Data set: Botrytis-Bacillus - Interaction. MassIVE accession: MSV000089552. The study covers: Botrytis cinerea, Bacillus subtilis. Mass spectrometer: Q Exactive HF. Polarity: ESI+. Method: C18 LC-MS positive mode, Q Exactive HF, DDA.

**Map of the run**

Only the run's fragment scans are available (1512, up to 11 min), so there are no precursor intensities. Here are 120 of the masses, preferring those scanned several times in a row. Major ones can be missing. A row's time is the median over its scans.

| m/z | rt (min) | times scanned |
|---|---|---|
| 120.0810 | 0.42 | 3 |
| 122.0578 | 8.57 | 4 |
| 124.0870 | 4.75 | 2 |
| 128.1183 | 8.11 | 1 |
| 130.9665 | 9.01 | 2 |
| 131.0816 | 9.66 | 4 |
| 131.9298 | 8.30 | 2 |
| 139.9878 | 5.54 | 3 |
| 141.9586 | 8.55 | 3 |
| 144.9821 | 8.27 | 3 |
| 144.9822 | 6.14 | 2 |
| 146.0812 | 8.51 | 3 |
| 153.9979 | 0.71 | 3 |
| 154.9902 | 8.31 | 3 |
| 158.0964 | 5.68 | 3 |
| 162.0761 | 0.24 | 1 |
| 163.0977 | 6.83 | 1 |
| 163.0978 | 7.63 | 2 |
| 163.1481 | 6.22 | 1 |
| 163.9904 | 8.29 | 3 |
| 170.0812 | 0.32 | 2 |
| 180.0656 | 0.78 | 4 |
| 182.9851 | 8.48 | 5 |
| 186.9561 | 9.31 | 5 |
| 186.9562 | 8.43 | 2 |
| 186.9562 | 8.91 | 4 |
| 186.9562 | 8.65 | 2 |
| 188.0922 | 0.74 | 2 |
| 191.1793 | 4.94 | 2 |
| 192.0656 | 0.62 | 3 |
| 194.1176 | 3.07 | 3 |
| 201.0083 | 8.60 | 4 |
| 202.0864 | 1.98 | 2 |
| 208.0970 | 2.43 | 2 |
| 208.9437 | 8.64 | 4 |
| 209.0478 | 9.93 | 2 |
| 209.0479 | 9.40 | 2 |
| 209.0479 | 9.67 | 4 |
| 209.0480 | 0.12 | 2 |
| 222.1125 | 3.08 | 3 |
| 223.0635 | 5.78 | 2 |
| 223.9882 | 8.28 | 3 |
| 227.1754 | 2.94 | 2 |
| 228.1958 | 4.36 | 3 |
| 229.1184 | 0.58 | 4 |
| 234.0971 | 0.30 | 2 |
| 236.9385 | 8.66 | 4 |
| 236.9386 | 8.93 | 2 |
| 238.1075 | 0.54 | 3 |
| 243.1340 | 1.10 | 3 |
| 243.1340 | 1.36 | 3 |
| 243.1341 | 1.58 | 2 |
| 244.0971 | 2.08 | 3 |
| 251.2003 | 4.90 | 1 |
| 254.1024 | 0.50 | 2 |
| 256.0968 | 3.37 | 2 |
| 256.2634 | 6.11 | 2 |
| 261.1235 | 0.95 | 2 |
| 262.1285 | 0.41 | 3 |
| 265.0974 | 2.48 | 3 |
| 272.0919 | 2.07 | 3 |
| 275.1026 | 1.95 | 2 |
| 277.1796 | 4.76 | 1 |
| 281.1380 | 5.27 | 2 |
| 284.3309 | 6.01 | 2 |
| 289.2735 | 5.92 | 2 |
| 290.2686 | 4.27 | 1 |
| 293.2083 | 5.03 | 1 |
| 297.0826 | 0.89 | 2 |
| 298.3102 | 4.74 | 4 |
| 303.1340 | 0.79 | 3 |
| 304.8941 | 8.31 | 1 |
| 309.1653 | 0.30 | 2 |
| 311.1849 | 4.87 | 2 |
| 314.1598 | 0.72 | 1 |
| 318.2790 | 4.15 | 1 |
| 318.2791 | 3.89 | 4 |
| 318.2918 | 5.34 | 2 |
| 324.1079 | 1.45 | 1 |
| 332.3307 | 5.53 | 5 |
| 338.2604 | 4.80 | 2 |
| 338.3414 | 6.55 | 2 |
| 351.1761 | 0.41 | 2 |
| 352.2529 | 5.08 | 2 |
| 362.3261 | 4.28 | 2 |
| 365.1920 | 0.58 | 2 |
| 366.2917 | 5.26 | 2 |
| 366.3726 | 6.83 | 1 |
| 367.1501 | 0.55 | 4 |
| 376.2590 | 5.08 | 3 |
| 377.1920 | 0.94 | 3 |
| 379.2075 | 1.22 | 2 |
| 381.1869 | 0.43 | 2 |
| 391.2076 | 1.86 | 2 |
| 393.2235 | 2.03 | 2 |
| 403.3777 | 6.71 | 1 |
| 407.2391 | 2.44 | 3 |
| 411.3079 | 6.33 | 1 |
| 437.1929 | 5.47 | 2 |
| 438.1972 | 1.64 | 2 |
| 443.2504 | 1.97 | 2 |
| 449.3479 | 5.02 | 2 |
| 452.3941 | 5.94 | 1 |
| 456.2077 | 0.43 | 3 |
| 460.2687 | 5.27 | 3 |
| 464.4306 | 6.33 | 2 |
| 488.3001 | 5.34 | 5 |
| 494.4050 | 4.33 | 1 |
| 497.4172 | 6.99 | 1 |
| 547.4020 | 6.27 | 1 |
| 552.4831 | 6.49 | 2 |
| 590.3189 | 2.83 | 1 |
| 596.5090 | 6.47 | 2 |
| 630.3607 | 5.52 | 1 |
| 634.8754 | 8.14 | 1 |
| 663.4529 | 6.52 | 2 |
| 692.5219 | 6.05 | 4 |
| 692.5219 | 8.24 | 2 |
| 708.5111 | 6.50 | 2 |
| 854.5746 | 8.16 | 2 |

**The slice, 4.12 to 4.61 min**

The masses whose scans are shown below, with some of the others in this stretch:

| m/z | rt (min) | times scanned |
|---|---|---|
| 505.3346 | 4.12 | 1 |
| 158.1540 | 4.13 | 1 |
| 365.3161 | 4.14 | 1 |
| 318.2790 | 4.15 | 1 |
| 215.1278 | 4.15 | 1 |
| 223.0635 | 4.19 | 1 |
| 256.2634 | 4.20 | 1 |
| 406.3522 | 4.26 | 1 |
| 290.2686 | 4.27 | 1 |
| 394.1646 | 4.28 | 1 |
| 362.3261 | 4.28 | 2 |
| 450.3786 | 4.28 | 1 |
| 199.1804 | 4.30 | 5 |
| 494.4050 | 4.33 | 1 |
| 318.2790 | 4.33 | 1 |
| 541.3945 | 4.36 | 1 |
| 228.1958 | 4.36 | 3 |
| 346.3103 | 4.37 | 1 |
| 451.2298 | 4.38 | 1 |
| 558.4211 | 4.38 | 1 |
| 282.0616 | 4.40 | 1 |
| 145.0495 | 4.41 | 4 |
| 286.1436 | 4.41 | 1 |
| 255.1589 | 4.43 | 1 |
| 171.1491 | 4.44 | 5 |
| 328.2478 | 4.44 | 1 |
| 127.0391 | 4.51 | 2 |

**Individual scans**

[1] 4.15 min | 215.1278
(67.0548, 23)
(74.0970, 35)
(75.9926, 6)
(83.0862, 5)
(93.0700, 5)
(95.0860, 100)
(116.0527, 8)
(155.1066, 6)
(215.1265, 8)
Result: Ion formula probably C11H19O4+.
Fragment ions:
  215.1265 C11H19O4+ precursor
  155.1066 C9H15O2+
  95.0860 C7H11+
  93.0700 C7H9+
  83.0862 C6H11+
  67.0548 C5H7+

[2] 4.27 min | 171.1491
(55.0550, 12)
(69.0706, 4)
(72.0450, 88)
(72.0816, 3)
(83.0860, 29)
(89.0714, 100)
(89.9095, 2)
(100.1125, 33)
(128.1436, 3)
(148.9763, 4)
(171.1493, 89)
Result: C9H19N2O+; most likely C9H18N2O as [M+H]+. No structure assigned.
Fragment ions:
  171.1493 C9H19N2O+ precursor
  100.1125 C6H14N+
  89.0714 C3H9N2O+
  83.0860 C6H11+
  72.0450 C3H6NO+
  55.0550 C4H7+

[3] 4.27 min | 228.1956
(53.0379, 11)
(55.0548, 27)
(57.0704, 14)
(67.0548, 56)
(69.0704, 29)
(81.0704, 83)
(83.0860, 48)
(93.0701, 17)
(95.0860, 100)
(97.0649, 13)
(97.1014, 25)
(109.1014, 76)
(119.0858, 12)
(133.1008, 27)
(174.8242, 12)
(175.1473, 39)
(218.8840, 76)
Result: Ion formula C13H26NO2+; adduct and structure open.
Fragment ions:
  133.1008 C10H13+
  119.0858 C9H11+
  109.1014 C8H13+
  97.1014 C7H13+
  97.0649 C6H9O+
  95.0860 C7H11+
  93.0701 C7H9+
  83.0860 C6H11+
  81.0704 C6H9+
  69.0704 C5H9+
  67.0548 C5H7+
  57.0704 C4H9+
  55.0548 C4H7+
  53.0379 C4H5+

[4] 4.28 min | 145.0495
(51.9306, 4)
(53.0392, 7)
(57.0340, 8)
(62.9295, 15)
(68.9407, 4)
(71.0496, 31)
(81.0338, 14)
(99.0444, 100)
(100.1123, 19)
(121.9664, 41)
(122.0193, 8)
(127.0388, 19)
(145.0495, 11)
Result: Ion formula C6H9O4+; adduct and structure open. May be an in-source fragment.
Fragment ions:
  145.0495 C6H9O4+ precursor
  127.0388 C6H7O3+
  99.0444 C5H7O2+
  81.0338 C5H5O+
  71.0496 C4H7O+
  57.0340 C3H5O+
  53.0392 C4H5+

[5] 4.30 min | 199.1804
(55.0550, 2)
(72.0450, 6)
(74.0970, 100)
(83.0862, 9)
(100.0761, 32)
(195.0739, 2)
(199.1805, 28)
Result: C11H23N2O+; most likely C11H22N2O as [M+H]+. No structure assigned.
Candidates for C11H22N2O [M+H]+, with the chance of each:
  20% 3-cyclohexyl-1,1-diethylurea, CCN(CC)C(=O)NC1CCCCC1
  80% not listed
Fragment ions:
  199.1805 C11H23N2O+ precursor
  100.0761 C5H10NO+
  83.0862 C6H11+
  74.0970 C4H12N+
  72.0450 C3H6NO+

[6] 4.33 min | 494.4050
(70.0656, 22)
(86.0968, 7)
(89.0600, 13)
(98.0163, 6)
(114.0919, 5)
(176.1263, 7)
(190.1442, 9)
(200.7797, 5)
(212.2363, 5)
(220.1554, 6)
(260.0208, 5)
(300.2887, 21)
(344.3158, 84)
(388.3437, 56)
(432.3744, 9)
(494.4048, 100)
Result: C26H56NO7+; most likely C26H55NO7 as [M+H]+. No structure assigned.
Candidates for C26H55NO7 [M+H]+, with the chance of each:
  22% CCCCCCCCCCCCN(CCOCCOCCO)CCOCCOCCOCCO (in silico)
  78% not listed
Fragment ions:
  494.4048 C26H56NO7+ precursor
  388.3437 C22H46NO4+
  344.3158 C20H42NO3+
  220.1554 C10H22NO4+
  190.1442 C9H20NO3+
  114.0919 C6H12NO+
  86.0968 C5H12N+
  70.0656 C4H8N+

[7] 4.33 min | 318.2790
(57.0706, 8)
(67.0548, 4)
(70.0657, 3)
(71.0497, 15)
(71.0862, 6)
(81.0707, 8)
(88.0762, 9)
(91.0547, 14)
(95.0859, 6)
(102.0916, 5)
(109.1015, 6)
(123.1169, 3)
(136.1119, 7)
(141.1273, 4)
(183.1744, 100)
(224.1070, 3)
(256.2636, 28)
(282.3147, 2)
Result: Ion formula C21H36NO+; adduct and structure open.
Fragment ions:
  183.1744 C12H23O+
  136.1119 C9H14N+
  109.1015 C8H13+
  102.0916 C5H12NO+
  95.0859 C7H11+
  91.0547 C7H7+
  88.0762 C4H10NO+
  81.0707 C6H9+
  71.0862 C5H11+
  71.0497 C4H7O+
  67.0548 C5H7+
  57.0706 C4H9+

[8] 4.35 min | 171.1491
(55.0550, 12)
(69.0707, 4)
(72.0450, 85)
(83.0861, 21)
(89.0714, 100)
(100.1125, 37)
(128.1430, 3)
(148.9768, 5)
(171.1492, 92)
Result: C9H19N2O+; most likely C9H18N2O as [M+H]+. No structure assigned.
Fragment ions:
  171.1492 C9H19N2O+ precursor
  100.1125 C6H14N+
  89.0714 C3H9N2O+
  83.0861 C6H11+
  72.0450 C3H6NO+
  55.0550 C4H7+

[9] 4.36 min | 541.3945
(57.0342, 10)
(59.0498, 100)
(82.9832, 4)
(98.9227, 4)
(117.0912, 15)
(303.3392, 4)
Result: Likely PPG (9), CC(O)COC(C)COC(C)COC(C)COC(C)COC(C)COC(C)COC(C)COC(C)CO (C27H56O10, [M+H]+). Class: Organooxygen compounds.
Candidates for C27H56O10 [M+H]+, with the chance of each:
  70% PPG (9), CC(O)COC(C)COC(C)COC(C)COC(C)COC(C)COC(C)COC(C)COC(C)CO
  30% not listed
Fragment ions:
  117.0912 C6H13O2+
  59.0498 C3H7O+
  57.0342 C3H5O+

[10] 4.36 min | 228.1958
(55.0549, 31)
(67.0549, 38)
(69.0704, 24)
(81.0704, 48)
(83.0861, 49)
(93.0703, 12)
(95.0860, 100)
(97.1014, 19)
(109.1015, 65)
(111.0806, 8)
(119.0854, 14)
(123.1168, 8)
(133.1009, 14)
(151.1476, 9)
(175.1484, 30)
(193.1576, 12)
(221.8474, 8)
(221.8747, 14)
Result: Ion formula C13H26NO2+; adduct and structure open.
Fragment ions:
  175.1484 C13H19+
  151.1476 C11H19+
  133.1009 C10H13+
  123.1168 C9H15+
  119.0854 C9H11+
  111.0806 C7H11O+
  109.1015 C8H13+
  97.1014 C7H13+
  95.0860 C7H11+
  93.0703 C7H9+
  83.0861 C6H11+
  81.0704 C6H9+
  69.0704 C5H9+
  67.0549 C5H7+
  55.0549 C4H7+

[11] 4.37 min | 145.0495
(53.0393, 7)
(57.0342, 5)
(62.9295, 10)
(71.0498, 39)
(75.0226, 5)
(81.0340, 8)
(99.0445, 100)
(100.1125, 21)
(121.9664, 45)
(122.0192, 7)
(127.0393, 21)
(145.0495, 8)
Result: Ion formula C6H9O4+; adduct and structure open. May be an in-source fragment.
Fragment ions:
  145.0495 C6H9O4+ precursor
  127.0393 C6H7O3+
  99.0445 C5H7O2+
  81.0340 C5H5O+
  71.0498 C4H7O+
  57.0342 C3H5O+
  53.0393 C4H5+

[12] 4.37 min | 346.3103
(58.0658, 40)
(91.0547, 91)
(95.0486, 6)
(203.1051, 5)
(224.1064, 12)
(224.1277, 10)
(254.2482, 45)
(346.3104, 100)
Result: Tentatively CC(=O)CCCCCCCCCCCC[N+](C)(C)Cc1ccccc1 or a related isomer (C23H40NO, [M]+). Class: Benzene and substituted derivatives.
Fragment ions:
  346.3104 C23H40NO+ precursor
  254.2482 C16H32NO+
  95.0486 C6H7O+
  91.0547 C7H7+
  58.0658 C3H8N+

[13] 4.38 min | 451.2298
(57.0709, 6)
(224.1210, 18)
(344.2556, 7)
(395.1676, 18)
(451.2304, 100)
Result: Ion formula probably C22H36NaO8+.
Fragment ions:
  451.2304 C22H36NaO8+ precursor
  395.1676 C18H28NaO8+
  224.1210 C16H16O+•
  57.0709 C4H9+

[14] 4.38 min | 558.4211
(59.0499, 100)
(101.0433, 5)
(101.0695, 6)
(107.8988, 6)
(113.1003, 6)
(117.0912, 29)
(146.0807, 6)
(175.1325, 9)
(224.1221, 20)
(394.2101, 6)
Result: Appears at about the same time as scan 9, and together they fit one molecule, C27H56O10, as [M+H]+ there and [M+NH4]+ here. That would make the ion C27H60NO10+.
Fragment ions:
  175.1325 C9H19O3+
  117.0912 C6H13O2+
  59.0499 C3H7O+

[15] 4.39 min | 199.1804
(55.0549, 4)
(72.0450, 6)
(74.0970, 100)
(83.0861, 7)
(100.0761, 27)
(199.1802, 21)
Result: C11H23N2O+; most likely C11H22N2O as [M+H]+. No structure assigned.
Candidates for C11H22N2O [M+H]+, with the chance of each:
  20% 3-cyclohexyl-1,1-diethylurea, CCN(CC)C(=O)NC1CCCCC1
  80% not listed
Fragment ions:
  199.1802 C11H23N2O+ precursor
  100.0761 C5H10NO+
  83.0861 C6H11+
  74.0970 C4H12N+
  72.0450 C3H6NO+

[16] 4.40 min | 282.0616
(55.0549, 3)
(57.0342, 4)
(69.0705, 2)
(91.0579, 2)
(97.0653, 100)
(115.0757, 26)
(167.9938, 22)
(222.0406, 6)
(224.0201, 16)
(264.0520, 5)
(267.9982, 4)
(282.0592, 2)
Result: C13H16NO2S2+; most likely C13H15NO2S2 as [M+H]+. No structure assigned.
Candidates for C13H15NO2S2 [M+H]+, with the chance of each:
  7% CC(=O)CC(O)CCSc1nc2ccccc2s1 (in silico)
  5% CC(=O)CC(C)(O)CSc1nc2ccccc2s1 (in silico)
  88% not listed
Fragment ions:
  282.0592 C13H16NO2S2+ precursor
  264.0520 C13H14NOS2+
  224.0201 C10H10NOS2+
  222.0406 C11H12NS2+
  167.9938 C7H6NS2+
  115.0757 C6H11O2+
  97.0653 C6H9O+

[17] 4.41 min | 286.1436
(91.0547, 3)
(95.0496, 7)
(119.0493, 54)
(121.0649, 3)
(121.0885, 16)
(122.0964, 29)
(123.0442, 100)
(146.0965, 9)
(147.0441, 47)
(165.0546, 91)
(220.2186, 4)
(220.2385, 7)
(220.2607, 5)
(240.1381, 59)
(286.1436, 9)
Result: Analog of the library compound (O=C(Cc1ccccc1)NC(Cc1ccc(O)cc1)C(=O)O); mass difference -13.9793, +H2 -O. Likely C17H19NO3, observed as [M+H]+. Probably a carbonyl reduced to CH2; the site is not known. The formula is firmer than the structure.
Fragment ions:
  286.1436 C17H20NO3+ precursor
  240.1381 C16H18NO+
  165.0546 C9H9O3+
  147.0441 C9H7O2+
  123.0442 C7H7O2+
  122.0964 C8H12N+
  121.0649 C8H9O+
  119.0493 C8H7O+
  95.0496 C6H7O+
  91.0547 C7H7+

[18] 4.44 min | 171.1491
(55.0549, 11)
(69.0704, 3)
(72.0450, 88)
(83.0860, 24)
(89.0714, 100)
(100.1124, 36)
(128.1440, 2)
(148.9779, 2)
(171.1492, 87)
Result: C9H19N2O+; most likely C9H18N2O as [M+H]+. No structure assigned.
Fragment ions:
  171.1492 C9H19N2O+ precursor
  100.1124 C6H14N+
  89.0714 C3H9N2O+
  83.0860 C6H11+
  72.0450 C3H6NO+
  55.0549 C4H7+

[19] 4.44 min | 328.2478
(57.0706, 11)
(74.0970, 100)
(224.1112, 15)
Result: Ion formula C18H34NO4+; adduct and structure open.
Fragment ions:
  74.0970 C4H12N+
  57.0706 C4H9+

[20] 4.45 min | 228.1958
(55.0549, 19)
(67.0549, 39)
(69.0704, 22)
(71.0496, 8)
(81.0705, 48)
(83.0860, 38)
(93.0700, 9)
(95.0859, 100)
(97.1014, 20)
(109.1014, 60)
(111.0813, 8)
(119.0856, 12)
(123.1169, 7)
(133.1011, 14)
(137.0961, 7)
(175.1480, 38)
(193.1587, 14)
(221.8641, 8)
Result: Ion formula C13H26NO2+; adduct and structure open.
Fragment ions:
  193.1587 C13H21O+
  175.1480 C13H19+
  133.1011 C10H13+
  123.1169 C9H15+
  119.0856 C9H11+
  111.0813 C7H11O+
  109.1014 C8H13+
  97.1014 C7H13+
  95.0859 C7H11+
  93.0700 C7H9+
  83.0860 C6H11+
  81.0705 C6H9+
  71.0496 C4H7O+
  69.0704 C5H9+
  67.0549 C5H7+
  55.0549 C4H7+

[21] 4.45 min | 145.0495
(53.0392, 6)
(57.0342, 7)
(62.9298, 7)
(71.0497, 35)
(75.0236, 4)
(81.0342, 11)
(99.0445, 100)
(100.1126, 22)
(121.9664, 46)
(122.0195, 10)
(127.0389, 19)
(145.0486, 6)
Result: Ion formula C6H9O4+; adduct and structure open. May be an in-source fragment.
Fragment ions:
  145.0486 C6H9O4+ precursor
  127.0389 C6H7O3+
  99.0445 C5H7O2+
  81.0342 C5H5O+
  71.0497 C4H7O+
  57.0342 C3H5O+
  53.0392 C4H5+

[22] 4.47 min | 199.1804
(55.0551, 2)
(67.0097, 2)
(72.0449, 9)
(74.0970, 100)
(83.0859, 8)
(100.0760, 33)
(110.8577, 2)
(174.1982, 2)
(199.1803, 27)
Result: C11H23N2O+; most likely C11H22N2O as [M+H]+. No structure assigned. Class: Organic carbonic acids and derivatives.
Candidates for C11H22N2O [M+H]+, with the chance of each:
  20% 3-cyclohexyl-1,1-diethylurea, CCN(CC)C(=O)NC1CCCCC1
  80% not listed
Fragment ions:
  199.1803 C11H23N2O+ precursor
  100.0760 C5H10NO+
  83.0859 C6H11+
  74.0970 C4H12N+
  72.0449 C3H6NO+

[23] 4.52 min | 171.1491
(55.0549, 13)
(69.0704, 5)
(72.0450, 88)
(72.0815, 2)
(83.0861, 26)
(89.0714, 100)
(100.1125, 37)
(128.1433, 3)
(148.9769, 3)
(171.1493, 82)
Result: C9H19N2O+; most likely C9H18N2O as [M+H]+. No structure assigned.
Fragment ions:
  171.1493 C9H19N2O+ precursor
  100.1125 C6H14N+
  89.0714 C3H9N2O+
  83.0861 C6H11+
  72.0450 C3H6NO+
  69.0704 C5H9+
  55.0549 C4H7+

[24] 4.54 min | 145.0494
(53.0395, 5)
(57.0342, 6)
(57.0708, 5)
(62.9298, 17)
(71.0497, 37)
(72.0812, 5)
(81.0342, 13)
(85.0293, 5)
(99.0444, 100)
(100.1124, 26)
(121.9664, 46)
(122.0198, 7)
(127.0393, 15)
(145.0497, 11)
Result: Ion formula C6H9O4+; adduct and structure open. May be an in-source fragment.
Fragment ions:
  145.0497 C6H9O4+ precursor
  127.0393 C6H7O3+
  99.0444 C5H7O2+
  85.0293 C4H5O2+
  81.0342 C5H5O+
  71.0497 C4H7O+
  57.0708 C4H9+
  57.0342 C3H5O+
  53.0395 C4H5+

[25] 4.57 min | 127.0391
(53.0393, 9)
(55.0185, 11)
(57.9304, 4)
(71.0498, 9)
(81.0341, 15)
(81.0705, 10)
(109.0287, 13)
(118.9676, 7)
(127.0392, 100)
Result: Ion formula C6H7O3+; adduct and structure open.
Fragment ions:
  127.0392 C6H7O3+ precursor
  109.0287 C6H5O2+
  81.0341 C5H5O+
  71.0498 C4H7O+
  55.0185 C3H3O+
  53.0393 C4H5+

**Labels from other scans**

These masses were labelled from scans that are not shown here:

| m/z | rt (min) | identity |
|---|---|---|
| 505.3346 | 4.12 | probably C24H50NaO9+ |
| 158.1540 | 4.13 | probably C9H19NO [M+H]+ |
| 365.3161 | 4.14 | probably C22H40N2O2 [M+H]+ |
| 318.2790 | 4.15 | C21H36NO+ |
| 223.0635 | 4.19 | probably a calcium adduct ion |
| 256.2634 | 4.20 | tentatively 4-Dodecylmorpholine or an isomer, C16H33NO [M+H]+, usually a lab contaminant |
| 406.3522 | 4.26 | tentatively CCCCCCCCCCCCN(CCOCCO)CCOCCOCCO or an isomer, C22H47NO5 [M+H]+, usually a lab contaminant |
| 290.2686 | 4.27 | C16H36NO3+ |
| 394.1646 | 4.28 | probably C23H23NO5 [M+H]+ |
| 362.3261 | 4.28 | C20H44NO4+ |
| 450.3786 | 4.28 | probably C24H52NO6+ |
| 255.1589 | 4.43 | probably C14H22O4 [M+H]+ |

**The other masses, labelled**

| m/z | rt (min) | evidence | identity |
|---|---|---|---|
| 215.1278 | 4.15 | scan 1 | tentatively C11H19O4+ |
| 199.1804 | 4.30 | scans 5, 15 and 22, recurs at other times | probably C11H22N2O [M+H]+ (perhaps background, or a peak's tail) |
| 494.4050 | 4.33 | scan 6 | probably C26H55NO7 [M+H]+ |
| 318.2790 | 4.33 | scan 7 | C21H36NO+ |
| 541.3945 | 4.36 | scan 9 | likely PPG (9), C27H56O10 [M+H]+, usually a lab contaminant |
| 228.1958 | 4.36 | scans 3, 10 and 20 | C13H26NO2+ |
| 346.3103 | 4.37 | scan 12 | tentatively CC(=O)CCCCCCCCCCCC[N+](C)(C)Cc1ccccc1 or an isomer, C23H40NO [M]+, usually a lab contaminant |
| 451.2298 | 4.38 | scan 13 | tentatively C22H36NaO8+ |
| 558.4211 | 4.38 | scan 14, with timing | probably [M+NH4]+ of the molecule that gives 541.3945 (likely PPG (9)), usually a lab contaminant |
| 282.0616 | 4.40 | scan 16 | probably C13H15NO2S2 [M+H]+ |
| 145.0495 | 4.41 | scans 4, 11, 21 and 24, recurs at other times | C6H9O4+ (perhaps background, or a peak's tail) |
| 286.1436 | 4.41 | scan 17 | probably C17H19NO3 [M+H]+ |
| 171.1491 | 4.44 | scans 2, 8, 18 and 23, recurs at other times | probably C9H18N2O [M+H]+ (perhaps background, or a peak's tail) |
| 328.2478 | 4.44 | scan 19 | C18H34NO4+ |
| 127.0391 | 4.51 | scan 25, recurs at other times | C6H7O3+ (perhaps background, or a peak's tail) |

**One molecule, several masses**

- At 4.36 min, 2 masses probably come from one molecule, likely PPG (9) (C27H56O10), usually a lab contaminant: 541.3945 [M+H]+ and 558.4211 [M+NH4]+.